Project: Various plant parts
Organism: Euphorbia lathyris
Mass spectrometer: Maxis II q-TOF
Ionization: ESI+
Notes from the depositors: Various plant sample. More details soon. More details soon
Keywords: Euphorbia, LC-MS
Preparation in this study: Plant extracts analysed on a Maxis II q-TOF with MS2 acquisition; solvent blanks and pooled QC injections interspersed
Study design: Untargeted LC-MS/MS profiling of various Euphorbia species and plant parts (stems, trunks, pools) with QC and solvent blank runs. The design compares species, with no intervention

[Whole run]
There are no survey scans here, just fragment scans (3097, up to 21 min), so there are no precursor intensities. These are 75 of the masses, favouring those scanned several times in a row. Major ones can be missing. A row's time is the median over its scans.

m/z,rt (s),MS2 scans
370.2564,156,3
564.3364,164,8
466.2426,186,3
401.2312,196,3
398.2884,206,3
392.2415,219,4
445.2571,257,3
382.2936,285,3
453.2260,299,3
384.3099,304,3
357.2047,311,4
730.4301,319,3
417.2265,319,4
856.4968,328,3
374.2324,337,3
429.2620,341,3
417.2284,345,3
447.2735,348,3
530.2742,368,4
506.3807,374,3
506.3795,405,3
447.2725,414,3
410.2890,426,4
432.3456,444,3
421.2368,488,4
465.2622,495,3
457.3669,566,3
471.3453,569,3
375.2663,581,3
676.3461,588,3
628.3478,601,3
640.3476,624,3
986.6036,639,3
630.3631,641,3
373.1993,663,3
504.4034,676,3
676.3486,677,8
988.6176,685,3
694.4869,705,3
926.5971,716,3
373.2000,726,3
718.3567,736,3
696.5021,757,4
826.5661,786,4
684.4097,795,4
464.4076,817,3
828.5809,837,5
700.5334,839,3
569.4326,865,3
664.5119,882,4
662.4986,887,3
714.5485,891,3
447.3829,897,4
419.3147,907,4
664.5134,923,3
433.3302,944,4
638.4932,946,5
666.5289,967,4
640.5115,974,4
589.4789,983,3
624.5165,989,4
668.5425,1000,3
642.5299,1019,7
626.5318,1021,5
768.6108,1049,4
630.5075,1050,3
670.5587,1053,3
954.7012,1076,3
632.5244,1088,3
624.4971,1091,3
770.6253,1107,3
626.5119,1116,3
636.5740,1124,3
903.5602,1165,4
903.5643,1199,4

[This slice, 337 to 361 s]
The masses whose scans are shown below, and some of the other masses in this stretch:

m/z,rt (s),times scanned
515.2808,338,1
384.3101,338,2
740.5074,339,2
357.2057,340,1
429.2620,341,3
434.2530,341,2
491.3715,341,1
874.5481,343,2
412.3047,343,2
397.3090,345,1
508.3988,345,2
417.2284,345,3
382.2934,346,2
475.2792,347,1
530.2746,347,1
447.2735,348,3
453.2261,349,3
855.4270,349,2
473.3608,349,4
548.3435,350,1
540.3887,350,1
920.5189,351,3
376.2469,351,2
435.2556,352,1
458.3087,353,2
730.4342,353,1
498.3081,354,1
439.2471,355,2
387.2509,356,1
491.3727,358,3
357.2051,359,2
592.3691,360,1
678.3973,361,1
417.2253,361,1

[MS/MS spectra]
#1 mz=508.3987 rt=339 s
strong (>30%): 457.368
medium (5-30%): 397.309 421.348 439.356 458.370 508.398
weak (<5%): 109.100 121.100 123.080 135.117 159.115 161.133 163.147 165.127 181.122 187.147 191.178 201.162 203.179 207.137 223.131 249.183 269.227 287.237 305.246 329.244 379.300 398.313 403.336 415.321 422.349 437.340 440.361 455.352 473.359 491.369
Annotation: Likely formula C30H50O5 ([M+NH4]+, ion C30H54NO5+).

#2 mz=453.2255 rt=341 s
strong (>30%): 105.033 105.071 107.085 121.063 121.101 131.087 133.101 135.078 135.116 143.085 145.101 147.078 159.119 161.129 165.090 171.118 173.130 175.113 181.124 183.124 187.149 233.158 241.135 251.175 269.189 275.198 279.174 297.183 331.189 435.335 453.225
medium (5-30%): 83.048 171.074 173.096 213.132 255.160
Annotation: Tentative composition C27H33O6+.

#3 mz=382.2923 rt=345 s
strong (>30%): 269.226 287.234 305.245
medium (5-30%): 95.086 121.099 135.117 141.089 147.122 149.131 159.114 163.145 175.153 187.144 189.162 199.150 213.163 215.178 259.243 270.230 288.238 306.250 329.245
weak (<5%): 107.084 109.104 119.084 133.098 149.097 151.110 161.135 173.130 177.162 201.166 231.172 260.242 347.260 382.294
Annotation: Likely formula C22H36O4 ([M+NH4]+, ion C22H40NO4+).
Peak formulas, by exact mass:
  95.086 = C7H11+
  141.089 = C8H13O2+
  189.162 = C14H21+
  269.226 = C20H29+
  287.234 = C20H31O+
  305.245 = C20H33O2+ (C2H7NO2 lost)
  329.245 = C22H33O2+ (2 H2O + NH3 lost)
  382.294 = C22H40NO4+ precursor

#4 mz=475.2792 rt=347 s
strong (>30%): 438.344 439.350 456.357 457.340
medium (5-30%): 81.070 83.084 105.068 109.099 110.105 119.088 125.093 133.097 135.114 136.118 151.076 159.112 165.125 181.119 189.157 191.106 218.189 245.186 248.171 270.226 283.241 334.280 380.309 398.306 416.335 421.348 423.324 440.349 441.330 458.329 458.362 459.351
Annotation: Tentative composition C26H39N2O6+. Another ion of the same compound would help confirm this. Some main peaks are unassigned, so the spectrum may be mixed.

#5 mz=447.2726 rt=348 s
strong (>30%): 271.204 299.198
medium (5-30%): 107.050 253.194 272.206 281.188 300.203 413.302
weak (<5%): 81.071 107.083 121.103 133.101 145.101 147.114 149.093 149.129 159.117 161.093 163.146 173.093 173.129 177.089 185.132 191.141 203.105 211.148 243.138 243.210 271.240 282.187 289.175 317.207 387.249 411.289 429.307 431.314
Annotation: Tentative composition C26H39O6+.
Peak formulas, by exact mass:
  107.050 = C7H7O+
  253.194 = C19H25+
  271.204 = C19H27O+
  281.188 = C20H25O+
  299.198 = C20H27O2+

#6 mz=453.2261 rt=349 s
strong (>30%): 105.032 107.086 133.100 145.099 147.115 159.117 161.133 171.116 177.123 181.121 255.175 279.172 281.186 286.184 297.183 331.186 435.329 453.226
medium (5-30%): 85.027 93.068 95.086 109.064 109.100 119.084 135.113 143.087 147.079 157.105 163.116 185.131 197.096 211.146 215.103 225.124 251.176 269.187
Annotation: Tentative composition C27H33O6+.

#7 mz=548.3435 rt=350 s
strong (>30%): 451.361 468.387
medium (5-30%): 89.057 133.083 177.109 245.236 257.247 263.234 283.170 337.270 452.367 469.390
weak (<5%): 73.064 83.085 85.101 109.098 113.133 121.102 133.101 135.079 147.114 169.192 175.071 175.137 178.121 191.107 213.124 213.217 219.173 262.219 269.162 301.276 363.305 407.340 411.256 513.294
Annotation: Tentatively CCCCCCCCCCCCOCCOCCOCCOCCOCCOCCOS(=O)(=O)O or a related isomer (C24H50O10S, [M+NH4]+).

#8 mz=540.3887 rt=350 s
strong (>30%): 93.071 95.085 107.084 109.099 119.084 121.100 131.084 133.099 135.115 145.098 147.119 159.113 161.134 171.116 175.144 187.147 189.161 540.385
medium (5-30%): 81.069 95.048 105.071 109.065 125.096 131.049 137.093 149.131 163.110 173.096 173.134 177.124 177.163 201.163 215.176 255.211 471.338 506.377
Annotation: Likely formula C30H50O7 ([M+NH4]+, ion C30H54NO7+). A better scan would help confirm this.
Peak formulas, by exact mass:
  81.069 = C6H9+
  95.048 = C6H7O+
  95.085 = C7H11+
  107.084 = C8H11+
  109.065 = C7H9O+
  119.084 = C9H11+
  125.096 = C8H13O+
  131.049 = C9H7O+
  131.084 = C10H11+
  163.110 = C11H15O+
  171.116 = C13H15+
  173.096 = C12H13O+
  177.163 = C13H21+
  187.147 = C14H19+
  201.163 = C15H21+
  540.385 = C30H54NO7+ precursor

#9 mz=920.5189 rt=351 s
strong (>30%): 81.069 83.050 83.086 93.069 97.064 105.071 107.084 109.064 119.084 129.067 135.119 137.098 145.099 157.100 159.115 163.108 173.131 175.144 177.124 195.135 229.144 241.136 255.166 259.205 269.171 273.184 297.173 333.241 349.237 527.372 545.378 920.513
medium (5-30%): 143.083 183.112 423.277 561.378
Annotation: By mass alone: 173.131 C13H17+, 157.100 C12H13+, 119.084 C9H11+, 107.084 C8H11+, 93.069 C7H9+, 83.086 C6H11+, 81.069 C6H9+.

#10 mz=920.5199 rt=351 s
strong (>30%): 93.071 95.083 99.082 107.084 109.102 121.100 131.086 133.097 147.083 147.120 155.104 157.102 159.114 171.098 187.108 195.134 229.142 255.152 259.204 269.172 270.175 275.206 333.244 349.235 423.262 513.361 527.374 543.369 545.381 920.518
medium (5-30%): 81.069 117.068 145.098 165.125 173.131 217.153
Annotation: By mass alone: 173.131 C13H17+, 131.086 C10H11+, 81.069 C6H9+.

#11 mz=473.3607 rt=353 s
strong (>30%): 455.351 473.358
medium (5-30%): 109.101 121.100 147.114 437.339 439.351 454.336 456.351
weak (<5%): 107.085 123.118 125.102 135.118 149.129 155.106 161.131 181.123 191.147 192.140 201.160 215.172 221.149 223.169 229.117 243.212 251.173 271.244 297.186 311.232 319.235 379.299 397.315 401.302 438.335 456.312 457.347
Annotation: Ion formula C30H49O4+; adduct and structure open.
Peak formulas, by exact mass:
  107.085 = C8H11+
  109.101 = C8H13+
  155.106 = C9H15O2+
  223.169 = C14H23O2+
  379.299 = C27H39O+
  401.302 = C26H41O3+ (C4H8O lost)
  437.339 = C30H45O2+ (2 H2O lost)
  455.351 = C30H47O3+ (H2O lost)
  473.358 = C30H49O4+ precursor

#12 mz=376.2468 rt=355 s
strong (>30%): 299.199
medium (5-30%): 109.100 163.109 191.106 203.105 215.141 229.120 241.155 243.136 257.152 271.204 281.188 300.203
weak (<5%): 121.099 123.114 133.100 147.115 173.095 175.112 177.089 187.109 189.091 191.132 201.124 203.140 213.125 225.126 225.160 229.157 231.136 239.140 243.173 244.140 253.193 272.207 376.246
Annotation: Likely formula C22H30O4 ([M+NH4]+, ion C22H34NO4+). Class: Prenol lipids.
Peak formulas, by exact mass:
  109.100 = C8H13+
  189.091 = C12H13O2+
  191.106 = C12H15O2+
  203.105 = C13H15O2+
  215.141 = C15H19O+
  229.120 = C15H17O2+
  229.157 = C16H21O+
  243.136 = C16H19O2+
  257.152 = C17H21O2+
  271.204 = C19H27O+
  281.188 = C20H25O+
  299.199 = C20H27O2+ (C2H7NO2 lost)
  376.246 = C22H34NO4+ precursor

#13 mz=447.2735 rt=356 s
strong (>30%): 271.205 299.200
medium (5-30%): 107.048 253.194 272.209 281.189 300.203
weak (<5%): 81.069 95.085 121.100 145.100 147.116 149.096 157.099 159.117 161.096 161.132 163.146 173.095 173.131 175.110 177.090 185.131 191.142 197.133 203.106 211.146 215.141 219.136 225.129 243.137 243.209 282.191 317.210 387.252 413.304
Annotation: Tentative composition C26H39O6+.
Peak formulas, by exact mass:
  107.048 = C7H7O+
  173.131 = C13H17+
  253.194 = C19H25+
  271.205 = C19H27O+
  281.189 = C20H25O+
  299.200 = C20H27O2+

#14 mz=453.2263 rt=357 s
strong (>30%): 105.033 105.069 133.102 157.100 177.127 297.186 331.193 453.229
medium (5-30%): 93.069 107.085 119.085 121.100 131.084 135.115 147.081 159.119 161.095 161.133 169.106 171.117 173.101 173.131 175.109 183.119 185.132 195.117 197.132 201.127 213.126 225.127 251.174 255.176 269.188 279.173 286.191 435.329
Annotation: By mass alone: 173.131 C13H17+, 171.117 C13H15+, 157.100 C12H13+, 131.084 C10H11+, 119.085 C9H11+, 107.085 C8H11+, 105.069 C8H9+, 93.069 C7H9+.

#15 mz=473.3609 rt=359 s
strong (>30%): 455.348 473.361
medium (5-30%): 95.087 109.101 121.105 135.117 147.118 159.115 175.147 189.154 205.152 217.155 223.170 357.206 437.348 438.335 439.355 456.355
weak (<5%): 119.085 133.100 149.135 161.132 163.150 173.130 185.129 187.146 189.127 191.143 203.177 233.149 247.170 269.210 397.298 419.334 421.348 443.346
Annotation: Ion formula C30H49O4+; adduct and structure open.
Peak formulas, by exact mass:
  109.101 = C8H13+
  119.085 = C9H11+
  135.117 = C10H15+
  159.115 = C12H15+
  175.147 = C13H19+
  187.146 = C14H19+
  189.127 = C13H17O+
  269.210 = C16H29O3+
  455.348 = C30H47O3+ (H2O lost)
  456.355 = C30H48O3+•
  473.361 = C30H49O4+ precursor

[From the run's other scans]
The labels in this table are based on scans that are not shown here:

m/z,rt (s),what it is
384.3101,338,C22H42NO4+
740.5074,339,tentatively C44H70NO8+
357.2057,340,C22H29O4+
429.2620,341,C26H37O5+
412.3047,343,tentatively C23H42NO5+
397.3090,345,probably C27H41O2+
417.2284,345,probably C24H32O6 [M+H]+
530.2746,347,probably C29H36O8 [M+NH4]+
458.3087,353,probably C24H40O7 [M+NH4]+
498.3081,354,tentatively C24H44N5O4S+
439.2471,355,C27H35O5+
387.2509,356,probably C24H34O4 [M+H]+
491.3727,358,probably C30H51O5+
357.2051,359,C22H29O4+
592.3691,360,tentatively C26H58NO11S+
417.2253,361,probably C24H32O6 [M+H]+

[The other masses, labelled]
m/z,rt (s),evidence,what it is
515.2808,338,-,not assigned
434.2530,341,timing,probably [M+NH4]+ of the molecule that gives 417.2284 (C24H32O6)
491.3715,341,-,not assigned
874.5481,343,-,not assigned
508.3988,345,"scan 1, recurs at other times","probably C30H50O5 [M+NH4]+ (perhaps background, or a peak's tail)"
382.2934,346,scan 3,probably C22H36O4 [M+NH4]+
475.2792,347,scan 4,tentatively C26H39N2O6+ (the spectrum may be mixed)
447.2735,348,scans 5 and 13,tentatively C26H39O6+
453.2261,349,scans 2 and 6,tentatively C27H33O6+
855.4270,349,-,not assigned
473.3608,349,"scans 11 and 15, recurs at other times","C30H49O4+ (perhaps background, or a peak's tail)"
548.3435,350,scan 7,"tentatively CCCCCCCCCCCCOCCOCCOCCOCCOCCOCCOS(=O)(=O)O or an isomer, C24H50O10S [M+NH4]+, usually a lab contaminant"
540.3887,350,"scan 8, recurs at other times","probably C30H50O7 [M+NH4]+ (perhaps background, or a peak's tail)"
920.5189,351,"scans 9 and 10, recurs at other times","not assigned (perhaps background, or a peak's tail)"
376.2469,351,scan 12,probably C22H30O4 [M+NH4]+
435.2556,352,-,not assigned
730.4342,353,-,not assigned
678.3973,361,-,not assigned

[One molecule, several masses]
- At 345 s, 2 masses probably come from one molecule, C24H32O6: 417.2284 [M+H]+ and 434.2530 [M+NH4]+.